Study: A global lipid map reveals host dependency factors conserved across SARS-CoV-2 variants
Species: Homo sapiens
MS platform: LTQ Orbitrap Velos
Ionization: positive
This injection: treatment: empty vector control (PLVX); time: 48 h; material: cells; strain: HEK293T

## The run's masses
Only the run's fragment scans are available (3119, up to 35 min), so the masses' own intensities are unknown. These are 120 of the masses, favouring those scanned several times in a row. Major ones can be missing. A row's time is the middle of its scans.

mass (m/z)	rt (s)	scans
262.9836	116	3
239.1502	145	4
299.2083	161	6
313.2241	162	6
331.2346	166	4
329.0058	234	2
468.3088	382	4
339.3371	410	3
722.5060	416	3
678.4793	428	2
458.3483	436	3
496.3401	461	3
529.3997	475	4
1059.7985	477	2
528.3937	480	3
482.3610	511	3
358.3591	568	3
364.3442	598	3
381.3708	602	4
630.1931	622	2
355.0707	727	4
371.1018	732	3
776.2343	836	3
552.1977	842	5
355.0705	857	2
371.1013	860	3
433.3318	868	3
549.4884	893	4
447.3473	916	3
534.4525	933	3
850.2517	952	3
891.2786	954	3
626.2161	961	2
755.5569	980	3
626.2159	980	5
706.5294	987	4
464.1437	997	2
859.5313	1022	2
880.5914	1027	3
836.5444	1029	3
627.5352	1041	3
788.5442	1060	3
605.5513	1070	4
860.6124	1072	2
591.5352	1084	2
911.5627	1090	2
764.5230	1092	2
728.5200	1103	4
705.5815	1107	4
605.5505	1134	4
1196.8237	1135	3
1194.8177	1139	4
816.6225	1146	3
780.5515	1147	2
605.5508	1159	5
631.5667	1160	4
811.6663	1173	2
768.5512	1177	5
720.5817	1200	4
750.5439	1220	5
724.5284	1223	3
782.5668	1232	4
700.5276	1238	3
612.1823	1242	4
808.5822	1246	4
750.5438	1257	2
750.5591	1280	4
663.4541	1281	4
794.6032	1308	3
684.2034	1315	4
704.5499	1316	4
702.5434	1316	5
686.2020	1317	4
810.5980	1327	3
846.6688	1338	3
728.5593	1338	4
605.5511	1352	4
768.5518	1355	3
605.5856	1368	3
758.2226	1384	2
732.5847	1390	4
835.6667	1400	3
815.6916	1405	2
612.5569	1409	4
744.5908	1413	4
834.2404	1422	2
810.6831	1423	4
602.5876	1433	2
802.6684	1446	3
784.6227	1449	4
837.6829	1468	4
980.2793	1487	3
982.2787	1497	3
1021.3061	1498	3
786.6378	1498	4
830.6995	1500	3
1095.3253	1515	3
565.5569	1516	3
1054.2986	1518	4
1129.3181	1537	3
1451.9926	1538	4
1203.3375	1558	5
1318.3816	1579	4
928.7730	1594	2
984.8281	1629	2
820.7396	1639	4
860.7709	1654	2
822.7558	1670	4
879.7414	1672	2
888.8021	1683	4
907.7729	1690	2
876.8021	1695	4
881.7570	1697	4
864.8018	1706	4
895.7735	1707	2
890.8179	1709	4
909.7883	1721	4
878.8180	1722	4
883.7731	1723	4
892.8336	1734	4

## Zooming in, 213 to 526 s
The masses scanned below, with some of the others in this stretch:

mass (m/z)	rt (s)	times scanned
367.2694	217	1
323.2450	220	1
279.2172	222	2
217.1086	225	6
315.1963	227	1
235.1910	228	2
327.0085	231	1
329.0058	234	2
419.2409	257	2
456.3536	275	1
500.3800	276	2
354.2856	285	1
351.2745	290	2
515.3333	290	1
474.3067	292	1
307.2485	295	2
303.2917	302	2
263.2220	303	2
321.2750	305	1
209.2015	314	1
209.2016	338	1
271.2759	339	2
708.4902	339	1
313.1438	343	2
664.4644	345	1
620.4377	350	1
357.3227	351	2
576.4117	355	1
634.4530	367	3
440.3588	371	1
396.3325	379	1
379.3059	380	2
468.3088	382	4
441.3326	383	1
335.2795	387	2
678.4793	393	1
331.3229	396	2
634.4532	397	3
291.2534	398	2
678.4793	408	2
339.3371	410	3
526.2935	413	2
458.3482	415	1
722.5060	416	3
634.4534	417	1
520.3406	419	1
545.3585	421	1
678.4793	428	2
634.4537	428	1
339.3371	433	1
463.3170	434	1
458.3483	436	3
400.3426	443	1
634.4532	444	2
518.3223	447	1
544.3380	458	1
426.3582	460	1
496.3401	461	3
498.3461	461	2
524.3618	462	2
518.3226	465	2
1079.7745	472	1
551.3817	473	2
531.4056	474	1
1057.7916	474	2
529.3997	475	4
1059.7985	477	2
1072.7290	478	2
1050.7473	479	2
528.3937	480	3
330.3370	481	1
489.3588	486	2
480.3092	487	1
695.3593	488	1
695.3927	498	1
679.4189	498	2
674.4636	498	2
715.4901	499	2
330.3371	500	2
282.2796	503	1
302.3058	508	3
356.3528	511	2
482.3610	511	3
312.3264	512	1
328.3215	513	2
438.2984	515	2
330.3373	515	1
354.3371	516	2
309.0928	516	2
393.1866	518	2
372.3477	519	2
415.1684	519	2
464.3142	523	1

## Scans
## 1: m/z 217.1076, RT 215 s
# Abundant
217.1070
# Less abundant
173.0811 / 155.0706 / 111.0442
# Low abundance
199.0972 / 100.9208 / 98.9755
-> Formula C10H16O5 ([M+H]+), rings plus double bonds: 3. No structure assigned.

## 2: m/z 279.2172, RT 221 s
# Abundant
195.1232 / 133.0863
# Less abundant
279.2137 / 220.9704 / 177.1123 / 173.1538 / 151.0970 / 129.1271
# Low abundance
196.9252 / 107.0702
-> Likely formula C14H30O5 ([M+H]+, ion C14H31O5+). Estimated probability 0.97.
Structure candidates for C14H30O5 [M+H]+, most likely first:
  13% 2-[2-[2-(2-hexoxyethoxy)ethoxy]ethoxy]ethanol, CCCCCCOCCOCCOCCOCCO (in silico)
  6% 2-[2-[2-[2-(3-methylpentoxy)ethoxy]ethoxy]ethoxy]ethanol, CCC(C)CCOCCOCCOCCOCCO
  3% 2-[2-[2-[2-(4-methylpentoxy)ethoxy]ethoxy]ethoxy]ethanol, CC(C)CCCOCCOCCOCCOCCO
  78% not listed

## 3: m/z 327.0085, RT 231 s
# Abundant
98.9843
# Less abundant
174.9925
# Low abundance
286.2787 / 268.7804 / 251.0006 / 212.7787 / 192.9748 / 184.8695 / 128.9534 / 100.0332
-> Best ion formula, uncertain: C9H19Cl3O4P+. This spectrum alone may not be enough to confirm it. Estimated probability 0.74.

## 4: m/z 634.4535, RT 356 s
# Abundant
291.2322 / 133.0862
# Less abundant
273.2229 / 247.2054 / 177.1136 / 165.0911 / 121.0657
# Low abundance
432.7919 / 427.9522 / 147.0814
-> Nonoxynol-9, CCCCCCCCCc1ccc(OCCOCCOCCOCCOCCOCCOCCOCCOCCO)cc1 or a close isomer (C33H60O10, [M+NH4]+). Estimated probability 0.99.
Structure candidates for C33H60O10 [M+NH4]+, most likely first:
  37% Nonoxynol-9, CCCCCCCCCc1ccc(OCCOCCOCCOCCOCCOCCOCCOCCOCCO)cc1
  6% CCC(C)CC(C)(CC)c1ccc(OCCOCCOCCOCCOCCOCCOCCOCCOCCO)cc1
  5% CCC(C)CCC(CC)c1ccc(OCCOCCOCCOCCOCCOCCOCCOCCOCCO)cc1
  4% CCCCCCC(C)(C)c1ccc(OCCOCCOCCOCCOCCOCCOCCOCCOCCO)cc1
  48% not listed

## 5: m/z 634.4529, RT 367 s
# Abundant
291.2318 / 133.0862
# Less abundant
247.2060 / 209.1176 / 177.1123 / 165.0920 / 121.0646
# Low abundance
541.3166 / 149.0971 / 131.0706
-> Nonoxynol-9, CCCCCCCCCc1ccc(OCCOCCOCCOCCOCCOCCOCCOCCOCCO)cc1 or a close isomer (C33H60O10, [M+NH4]+). Estimated probability 0.98.
Structure candidates for C33H60O10 [M+NH4]+, most likely first:
  37% Nonoxynol-9, CCCCCCCCCc1ccc(OCCOCCOCCOCCOCCOCCOCCOCCOCCO)cc1
  6% CCC(C)CC(C)(CC)c1ccc(OCCOCCOCCOCCOCCOCCOCCOCCOCCO)cc1
  5% CCC(C)CCC(CC)c1ccc(OCCOCCOCCOCCOCCOCCOCCOCCOCCO)cc1
  4% CCCCCCC(C)(C)c1ccc(OCCOCCOCCOCCOCCOCCOCCOCCOCCO)cc1
  48% not listed

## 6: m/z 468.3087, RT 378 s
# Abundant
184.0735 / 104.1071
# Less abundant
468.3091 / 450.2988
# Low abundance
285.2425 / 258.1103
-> Peaks explained: 450.2988 C22H45NO6P+, 184.0735 C5H15NO4P+, 104.1071 C5H14NO+. Lipid: LPC 14:0 (C22H46NO7P, [M+H]+).

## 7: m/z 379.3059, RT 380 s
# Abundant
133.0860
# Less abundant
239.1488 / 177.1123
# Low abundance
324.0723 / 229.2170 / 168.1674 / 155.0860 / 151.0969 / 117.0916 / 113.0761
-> The ion is C20H43O6+. Estimated probability 1.00. Class: Organooxygen compounds.

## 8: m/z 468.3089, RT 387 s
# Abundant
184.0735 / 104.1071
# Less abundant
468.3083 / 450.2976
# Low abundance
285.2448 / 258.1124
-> Peaks explained: 450.2976 C22H45NO6P+, 184.0735 C5H15NO4P+, 104.1071 C5H14NO+. Lipid: LPC 14:0 (C22H46NO7P, [M+H]+).

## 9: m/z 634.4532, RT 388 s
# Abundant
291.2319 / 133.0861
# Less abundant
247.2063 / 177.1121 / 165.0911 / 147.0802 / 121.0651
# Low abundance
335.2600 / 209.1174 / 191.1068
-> Nonoxynol-9, CCCCCCCCCc1ccc(OCCOCCOCCOCCOCCOCCOCCOCCOCCO)cc1 or a close isomer (C33H60O10, [M+NH4]+). Estimated probability 0.99. Class: Phenol ethers.
Structure candidates for C33H60O10 [M+NH4]+, most likely first:
  37% Nonoxynol-9, CCCCCCCCCc1ccc(OCCOCCOCCOCCOCCOCCOCCOCCOCCO)cc1
  6% CCC(C)CC(C)(CC)c1ccc(OCCOCCOCCOCCOCCOCCOCCOCCOCCO)cc1
  5% CCC(C)CCC(CC)c1ccc(OCCOCCOCCOCCOCCOCCOCCOCCOCCO)cc1
  4% CCCCCCC(C)(C)c1ccc(OCCOCCOCCOCCOCCOCCOCCOCCOCCO)cc1
  48% not listed

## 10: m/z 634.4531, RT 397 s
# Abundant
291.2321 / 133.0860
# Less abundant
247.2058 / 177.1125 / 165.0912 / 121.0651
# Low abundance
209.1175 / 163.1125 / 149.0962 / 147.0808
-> Nonoxynol-9, CCCCCCCCCc1ccc(OCCOCCOCCOCCOCCOCCOCCOCCOCCO)cc1 or a close isomer (C33H60O10, [M+NH4]+). Estimated probability 1.00.
Structure candidates for C33H60O10 [M+NH4]+, most likely first:
  38% Nonoxynol-9, CCCCCCCCCc1ccc(OCCOCCOCCOCCOCCOCCOCCOCCOCCO)cc1
  6% CCC(C)CC(C)(CC)c1ccc(OCCOCCOCCOCCOCCOCCOCCOCCOCCO)cc1
  5% CCC(C)CCC(CC)c1ccc(OCCOCCOCCOCCOCCOCCOCCOCCOCCO)cc1
  4% CCCCCCC(C)(C)c1ccc(OCCOCCOCCOCCOCCOCCOCCOCCOCCO)cc1
  47% not listed

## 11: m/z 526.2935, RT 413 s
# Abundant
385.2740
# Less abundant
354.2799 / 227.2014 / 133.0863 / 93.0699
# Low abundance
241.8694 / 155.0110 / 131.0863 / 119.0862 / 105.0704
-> LPE 22:6, C27H44NO7P, [M+H]+; lysophosphatidylethanolamine by its class-specific fragments.

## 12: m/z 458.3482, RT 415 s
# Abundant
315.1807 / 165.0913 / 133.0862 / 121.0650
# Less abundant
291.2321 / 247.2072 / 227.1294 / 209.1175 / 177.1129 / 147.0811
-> Assigned ions: 165.0913 C10H13O2+, 121.0650 C8H9O+. Likely formula C25H44O6 ([M+NH4]+, ion C25H48NO6+). Estimated probability 1.00.
Structure candidates for C25H44O6 [M+NH4]+, most likely first:
  43% CCCCCCC(C)(C)c1ccc(OCCOCCOCCOCCOCCO)cc1
  11% CCCCCCCCCc1ccc(OCCOCCOCCOCCOCCO)cc1
  4% CCCCCC(C)(CC)c1ccc(OCCOCCOCCOCCOCCO)cc1
  4% CCC(C)CCC(CC)c1ccc(OCCOCCOCCOCCOCCO)cc1
  38% not listed

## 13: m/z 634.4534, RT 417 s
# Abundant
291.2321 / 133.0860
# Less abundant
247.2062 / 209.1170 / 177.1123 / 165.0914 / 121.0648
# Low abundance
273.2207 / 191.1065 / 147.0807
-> Nonoxynol-9, CCCCCCCCCc1ccc(OCCOCCOCCOCCOCCOCCOCCOCCOCCO)cc1 or a close isomer (C33H60O10, [M+NH4]+). Estimated probability 0.99.
Structure candidates for C33H60O10 [M+NH4]+, most likely first:
  38% Nonoxynol-9, CCCCCCCCCc1ccc(OCCOCCOCCOCCOCCOCCOCCOCCOCCO)cc1
  6% CCC(C)CC(C)(CC)c1ccc(OCCOCCOCCOCCOCCOCCOCCOCCOCCO)cc1
  5% CCC(C)CCC(CC)c1ccc(OCCOCCOCCOCCOCCOCCOCCOCCOCCO)cc1
  4% CCCCCCC(C)(C)c1ccc(OCCOCCOCCOCCOCCOCCOCCOCCOCCO)cc1
  47% not listed

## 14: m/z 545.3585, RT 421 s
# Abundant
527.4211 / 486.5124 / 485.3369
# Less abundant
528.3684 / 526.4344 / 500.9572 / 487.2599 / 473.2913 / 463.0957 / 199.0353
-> Fragment formulas: 485.3369 C29H45N2O4+, 473.2913 C28H41O6+, 199.0353 C7H7N2O5+. Best ion formula, uncertain: C31H49N2O6+. Much of the strong signal is not assigned to this ion.

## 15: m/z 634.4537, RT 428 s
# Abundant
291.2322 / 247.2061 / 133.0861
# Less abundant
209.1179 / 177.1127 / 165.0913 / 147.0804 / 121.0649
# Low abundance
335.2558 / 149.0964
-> Nonoxynol-9, CCCCCCCCCc1ccc(OCCOCCOCCOCCOCCOCCOCCOCCOCCO)cc1 or a close isomer (C33H60O10, [M+NH4]+). Estimated probability 1.00.
Structure candidates for C33H60O10 [M+NH4]+, most likely first:
  38% Nonoxynol-9, CCCCCCCCCc1ccc(OCCOCCOCCOCCOCCOCCOCCOCCOCCO)cc1
  6% CCC(C)CC(C)(CC)c1ccc(OCCOCCOCCOCCOCCOCCOCCOCCOCCO)cc1
  5% CCC(C)CCC(CC)c1ccc(OCCOCCOCCOCCOCCOCCOCCOCCOCCO)cc1
  4% CCCCCCC(C)(C)c1ccc(OCCOCCOCCOCCOCCOCCOCCOCCOCCO)cc1
  47% not listed

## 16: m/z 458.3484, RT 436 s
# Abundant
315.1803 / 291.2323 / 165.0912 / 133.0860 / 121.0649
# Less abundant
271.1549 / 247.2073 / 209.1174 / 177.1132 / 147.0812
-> Likely formula C25H44O6 ([M+NH4]+, ion C25H48NO6+). Estimated probability 1.00.
Structure candidates for C25H44O6 [M+NH4]+, most likely first:
  43% CCCCCCC(C)(C)c1ccc(OCCOCCOCCOCCOCCO)cc1
  11% CCCCCCCCCc1ccc(OCCOCCOCCOCCOCCO)cc1
  4% CCCCCC(C)(CC)c1ccc(OCCOCCOCCOCCOCCO)cc1
  4% CCC(C)CCC(CC)c1ccc(OCCOCCOCCOCCOCCO)cc1
  38% not listed

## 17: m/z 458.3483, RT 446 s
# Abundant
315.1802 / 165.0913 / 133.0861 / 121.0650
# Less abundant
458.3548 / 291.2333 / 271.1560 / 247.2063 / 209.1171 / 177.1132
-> Likely formula C25H44O6 ([M+NH4]+, ion C25H48NO6+). Estimated probability 0.99.
Structure candidates for C25H44O6 [M+NH4]+, most likely first:
  43% CCCCCCC(C)(C)c1ccc(OCCOCCOCCOCCOCCO)cc1
  11% CCCCCCCCCc1ccc(OCCOCCOCCOCCOCCO)cc1
  4% CCCCCC(C)(CC)c1ccc(OCCOCCOCCOCCOCCO)cc1
  4% CCC(C)CCC(CC)c1ccc(OCCOCCOCCOCCOCCO)cc1
  38% not listed

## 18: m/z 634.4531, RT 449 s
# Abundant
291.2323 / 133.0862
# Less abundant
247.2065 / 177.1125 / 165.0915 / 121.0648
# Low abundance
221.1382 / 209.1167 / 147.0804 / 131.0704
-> Nonoxynol-9, CCCCCCCCCc1ccc(OCCOCCOCCOCCOCCOCCOCCOCCOCCO)cc1 or a close isomer (C33H60O10, [M+NH4]+). Estimated probability 0.99.
Structure candidates for C33H60O10 [M+NH4]+, most likely first:
  37% Nonoxynol-9, CCCCCCCCCc1ccc(OCCOCCOCCOCCOCCOCCOCCOCCOCCO)cc1
  6% CCC(C)CC(C)(CC)c1ccc(OCCOCCOCCOCCOCCOCCOCCOCCOCCO)cc1
  5% CCC(C)CCC(CC)c1ccc(OCCOCCOCCOCCOCCOCCOCCOCCOCCO)cc1
  4% CCCCCCC(C)(C)c1ccc(OCCOCCOCCOCCOCCOCCOCCOCCOCCO)cc1
  48% not listed

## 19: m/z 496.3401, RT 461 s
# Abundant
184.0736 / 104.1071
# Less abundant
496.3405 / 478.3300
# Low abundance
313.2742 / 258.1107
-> [M+H]+ of LPC 16:0, C24H50NO7P (rule-based lipid annotation).

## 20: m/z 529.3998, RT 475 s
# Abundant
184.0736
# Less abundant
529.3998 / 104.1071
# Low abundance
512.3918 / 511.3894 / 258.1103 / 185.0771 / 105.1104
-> Assigned ions: 511.3894 C32H51N2O3+, 104.1071 C5H14NO+. The ion is best explained as C32H53N2O4+.

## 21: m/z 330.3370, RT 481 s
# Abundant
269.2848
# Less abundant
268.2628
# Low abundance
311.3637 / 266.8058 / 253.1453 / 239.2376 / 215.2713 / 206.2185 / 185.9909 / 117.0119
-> The ion is C20H44NO2+. Estimated probability 0.99.

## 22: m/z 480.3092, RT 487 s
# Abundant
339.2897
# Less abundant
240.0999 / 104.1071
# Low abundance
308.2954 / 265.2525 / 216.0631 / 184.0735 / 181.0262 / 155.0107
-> The ion is C23H47NO7P+. Estimated probability 1.00. Class: Glycerophospholipids.

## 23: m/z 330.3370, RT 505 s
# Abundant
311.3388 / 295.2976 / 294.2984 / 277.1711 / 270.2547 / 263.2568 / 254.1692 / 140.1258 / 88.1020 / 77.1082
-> Best ion formula, uncertain: C20H44NO2+. Much of the strong signal is not assigned to this ion.

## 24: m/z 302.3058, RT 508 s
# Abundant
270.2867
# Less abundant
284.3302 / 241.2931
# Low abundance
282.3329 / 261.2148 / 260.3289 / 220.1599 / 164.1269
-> The ion is C18H40NO2+. Much of the strong signal is not assigned to this ion.

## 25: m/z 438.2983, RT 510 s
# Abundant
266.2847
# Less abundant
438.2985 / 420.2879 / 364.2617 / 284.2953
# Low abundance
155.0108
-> Assigned product ions: 284.2953 C18H38NO+, 266.2847 C18H36N+. LPE O-16:1, C21H44NO6P, [M+H]+ (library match).

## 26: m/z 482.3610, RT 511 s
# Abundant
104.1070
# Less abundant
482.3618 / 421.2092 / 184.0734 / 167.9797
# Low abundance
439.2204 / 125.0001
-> Peaks explained: 184.0734 C5H15NO4P+, 104.1070 C5H14NO+. Probably LPC O-16:0, C24H52NO6P, as [M+H]+. Estimated probability 0.77.

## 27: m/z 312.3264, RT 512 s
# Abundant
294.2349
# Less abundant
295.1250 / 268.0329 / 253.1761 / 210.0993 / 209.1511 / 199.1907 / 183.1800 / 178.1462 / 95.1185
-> The ion is C20H42NO+. This scan alone may not settle the call. Much of the strong signal is not assigned to this ion.

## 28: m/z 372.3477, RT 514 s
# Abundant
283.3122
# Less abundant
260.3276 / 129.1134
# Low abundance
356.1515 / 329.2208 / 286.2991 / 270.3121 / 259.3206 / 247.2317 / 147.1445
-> Best ion formula, uncertain: C22H46NO3+. Much of the strong signal is not assigned to this ion.

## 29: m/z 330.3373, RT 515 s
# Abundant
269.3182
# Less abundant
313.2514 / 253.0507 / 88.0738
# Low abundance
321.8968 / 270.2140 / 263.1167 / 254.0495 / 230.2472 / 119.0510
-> Best ion formula, uncertain: C20H44NO2+.

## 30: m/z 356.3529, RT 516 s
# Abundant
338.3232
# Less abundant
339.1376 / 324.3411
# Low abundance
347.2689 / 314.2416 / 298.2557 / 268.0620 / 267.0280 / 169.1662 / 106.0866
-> Best ion formula, uncertain: C22H46NO2+. Much of the strong signal is not assigned to this ion.

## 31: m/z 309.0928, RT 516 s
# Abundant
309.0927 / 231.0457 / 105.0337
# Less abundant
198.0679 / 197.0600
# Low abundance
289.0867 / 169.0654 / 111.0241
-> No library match. Formula candidates: C19H14FO3+, score 0.71. Losses from the precursor: C6H6 to 231.0457.

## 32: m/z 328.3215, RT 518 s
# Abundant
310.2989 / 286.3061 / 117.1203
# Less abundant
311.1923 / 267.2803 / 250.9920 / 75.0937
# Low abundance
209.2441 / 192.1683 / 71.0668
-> Best ion formula, uncertain: C20H42NO2+. Much of the strong signal is not assigned to this ion.

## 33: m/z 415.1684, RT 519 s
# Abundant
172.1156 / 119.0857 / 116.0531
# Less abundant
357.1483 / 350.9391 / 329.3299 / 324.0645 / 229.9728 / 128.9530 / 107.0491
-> Best ion formula, uncertain: C22H27N2O4S+. Estimated probability 0.65.

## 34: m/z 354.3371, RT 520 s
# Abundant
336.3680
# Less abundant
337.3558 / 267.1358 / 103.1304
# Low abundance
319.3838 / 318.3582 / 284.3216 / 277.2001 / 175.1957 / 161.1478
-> Best ion formula, uncertain: C22H44NO2+. Much of the strong signal is not assigned to this ion.

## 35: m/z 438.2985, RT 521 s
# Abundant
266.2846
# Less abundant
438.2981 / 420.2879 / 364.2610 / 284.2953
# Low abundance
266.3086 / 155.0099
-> Assigned product ions: 284.2953 C18H38NO+, 266.2846 C18H36N+. Lipid LPE O-16:1 (C21H44NO6P, [M+H]+), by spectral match.

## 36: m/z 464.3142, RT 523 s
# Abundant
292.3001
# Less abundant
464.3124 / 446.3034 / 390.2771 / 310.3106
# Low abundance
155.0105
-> Fragment formulas: 446.3034 C23H45NO5P+, 390.2771 C20H41NO4P+, 310.3106 C20H40NO+, 292.3001 C20H38N+. Lipid LPE O-18:2 (C23H46NO6P, [M+H]+); chains and positions are not fixed. Estimated probability 0.94.

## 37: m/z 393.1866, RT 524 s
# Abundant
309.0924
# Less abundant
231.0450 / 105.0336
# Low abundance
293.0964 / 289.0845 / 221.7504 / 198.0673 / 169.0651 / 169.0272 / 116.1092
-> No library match. Formula candidates: C28H25O2+, score 0.13.

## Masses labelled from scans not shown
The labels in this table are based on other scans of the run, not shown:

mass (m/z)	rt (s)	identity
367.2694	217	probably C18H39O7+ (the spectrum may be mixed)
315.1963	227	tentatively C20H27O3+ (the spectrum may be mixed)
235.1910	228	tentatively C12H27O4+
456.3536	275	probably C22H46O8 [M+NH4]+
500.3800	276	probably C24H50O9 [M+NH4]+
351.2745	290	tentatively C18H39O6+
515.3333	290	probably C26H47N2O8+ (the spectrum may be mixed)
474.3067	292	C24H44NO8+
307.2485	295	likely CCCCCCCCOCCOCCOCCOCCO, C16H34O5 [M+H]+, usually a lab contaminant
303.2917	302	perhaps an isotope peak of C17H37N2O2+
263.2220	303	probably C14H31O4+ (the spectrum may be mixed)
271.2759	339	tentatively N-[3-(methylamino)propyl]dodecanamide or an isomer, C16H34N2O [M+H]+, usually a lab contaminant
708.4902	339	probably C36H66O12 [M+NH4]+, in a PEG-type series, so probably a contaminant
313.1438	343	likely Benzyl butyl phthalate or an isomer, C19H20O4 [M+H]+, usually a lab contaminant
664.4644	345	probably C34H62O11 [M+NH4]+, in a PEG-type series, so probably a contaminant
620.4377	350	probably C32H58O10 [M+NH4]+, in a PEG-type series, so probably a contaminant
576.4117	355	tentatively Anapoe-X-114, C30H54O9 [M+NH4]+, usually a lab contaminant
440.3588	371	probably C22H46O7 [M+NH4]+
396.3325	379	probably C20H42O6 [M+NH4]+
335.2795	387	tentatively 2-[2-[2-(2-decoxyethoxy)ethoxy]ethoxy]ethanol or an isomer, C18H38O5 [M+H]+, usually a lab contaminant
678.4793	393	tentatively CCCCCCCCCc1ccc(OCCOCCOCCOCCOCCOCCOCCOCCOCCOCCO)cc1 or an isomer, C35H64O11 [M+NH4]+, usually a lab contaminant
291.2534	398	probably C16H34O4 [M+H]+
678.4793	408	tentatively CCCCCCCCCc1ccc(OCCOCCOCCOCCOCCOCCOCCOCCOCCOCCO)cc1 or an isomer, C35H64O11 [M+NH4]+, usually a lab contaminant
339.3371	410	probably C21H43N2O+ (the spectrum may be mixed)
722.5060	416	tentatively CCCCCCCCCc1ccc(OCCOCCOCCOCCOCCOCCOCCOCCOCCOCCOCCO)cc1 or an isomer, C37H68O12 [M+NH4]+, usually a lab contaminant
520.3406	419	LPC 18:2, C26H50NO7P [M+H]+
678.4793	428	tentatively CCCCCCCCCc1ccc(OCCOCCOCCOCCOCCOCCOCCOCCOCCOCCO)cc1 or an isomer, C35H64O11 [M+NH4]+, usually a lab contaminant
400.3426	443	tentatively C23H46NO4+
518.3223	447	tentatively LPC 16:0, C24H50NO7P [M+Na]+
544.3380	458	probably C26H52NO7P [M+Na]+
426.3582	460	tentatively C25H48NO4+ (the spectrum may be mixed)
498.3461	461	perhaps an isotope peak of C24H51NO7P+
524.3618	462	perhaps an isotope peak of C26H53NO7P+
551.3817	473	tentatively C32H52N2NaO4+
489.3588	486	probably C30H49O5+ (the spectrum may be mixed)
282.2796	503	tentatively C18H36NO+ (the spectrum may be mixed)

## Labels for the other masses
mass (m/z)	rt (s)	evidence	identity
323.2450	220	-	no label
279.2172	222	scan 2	probably C14H30O5 [M+H]+
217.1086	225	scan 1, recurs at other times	probably C10H16O5 [M+H]+ (perhaps background, or a peak's tail)
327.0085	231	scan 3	tentatively C9H19Cl3O4P+
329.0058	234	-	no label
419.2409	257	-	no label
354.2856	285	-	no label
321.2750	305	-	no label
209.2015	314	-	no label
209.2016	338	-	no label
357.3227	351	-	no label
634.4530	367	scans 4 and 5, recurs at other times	Nonoxynol-9 or an isomer, C33H60O10 [M+NH4]+, usually a lab contaminant (perhaps background, or a peak's tail)
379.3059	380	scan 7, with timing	probably [M+H]+ of the molecule that gives 396.3325 (C20H42O6)
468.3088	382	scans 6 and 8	LPC 14:0, C22H46NO7P [M+H]+
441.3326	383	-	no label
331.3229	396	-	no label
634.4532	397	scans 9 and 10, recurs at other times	Nonoxynol-9 or an isomer, C33H60O10 [M+NH4]+, usually a lab contaminant (perhaps background, or a peak's tail)
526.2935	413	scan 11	LPE 22:6, C27H44NO7P [M+H]+
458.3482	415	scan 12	probably C25H44O6 [M+NH4]+
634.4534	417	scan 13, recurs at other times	Nonoxynol-9 or an isomer, C33H60O10 [M+NH4]+, usually a lab contaminant (perhaps background, or a peak's tail)
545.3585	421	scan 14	tentatively C31H49N2O6+ (the spectrum may be mixed)
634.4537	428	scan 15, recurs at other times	Nonoxynol-9 or an isomer, C33H60O10 [M+NH4]+, usually a lab contaminant (perhaps background, or a peak's tail)
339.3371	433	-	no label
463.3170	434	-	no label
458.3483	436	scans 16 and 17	probably C25H44O6 [M+NH4]+
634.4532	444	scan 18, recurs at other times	Nonoxynol-9 or an isomer, C33H60O10 [M+NH4]+, usually a lab contaminant (perhaps background, or a peak's tail)
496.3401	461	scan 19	LPC 16:0, C24H50NO7P [M+H]+
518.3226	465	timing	probably [M+Na]+ of the molecule that gives 496.3401 (LPC 16:0)
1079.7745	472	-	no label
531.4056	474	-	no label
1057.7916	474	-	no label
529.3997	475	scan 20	C32H53N2O4+
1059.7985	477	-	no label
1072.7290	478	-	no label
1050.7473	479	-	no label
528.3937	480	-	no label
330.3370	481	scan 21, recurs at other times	C20H44NO2+ (perhaps background, or a peak's tail)
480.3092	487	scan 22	C23H47NO7P+
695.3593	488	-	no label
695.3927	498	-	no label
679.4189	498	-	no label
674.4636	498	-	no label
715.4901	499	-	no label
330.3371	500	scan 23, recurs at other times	tentatively C20H44NO2+ (the spectrum may be mixed) (perhaps background, or a peak's tail)
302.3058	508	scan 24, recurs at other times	probably C18H40NO2+ (the spectrum may be mixed) (perhaps background, or a peak's tail)
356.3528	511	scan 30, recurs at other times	tentatively C22H46NO2+ (the spectrum may be mixed) (perhaps background, or a peak's tail)
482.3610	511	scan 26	likely LPC O-16:0, C24H52NO6P [M+H]+
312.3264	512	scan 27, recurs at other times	probably C20H42NO+ (the spectrum may be mixed) (perhaps background, or a peak's tail)
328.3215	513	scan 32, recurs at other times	tentatively C20H42NO2+ (the spectrum may be mixed) (perhaps background, or a peak's tail)
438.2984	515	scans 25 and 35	putatively LPE O-16:1, C21H44NO6P [M+H]+
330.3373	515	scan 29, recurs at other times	tentatively C20H44NO2+ (perhaps background, or a peak's tail)
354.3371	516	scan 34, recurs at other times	tentatively C22H44NO2+ (the spectrum may be mixed) (perhaps background, or a peak's tail)
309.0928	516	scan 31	no label
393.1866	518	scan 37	no label
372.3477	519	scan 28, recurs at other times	tentatively C22H46NO3+ (the spectrum may be mixed) (perhaps background, or a peak's tail)
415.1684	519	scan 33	tentatively C22H27N2O4S+
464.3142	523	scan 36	LPE O-18:2, C23H46NO6P [M+H]+

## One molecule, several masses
- At 379 s, 2 masses probably come from one molecule, C20H42O6: 396.3325 [M+NH4]+ and 379.3059 [M+H]+.
- At 461 s, 2 masses probably come from one molecule, LPC 16:0 (C24H50NO7P): 496.3401 [M+H]+ and 518.3226 [M+Na]+.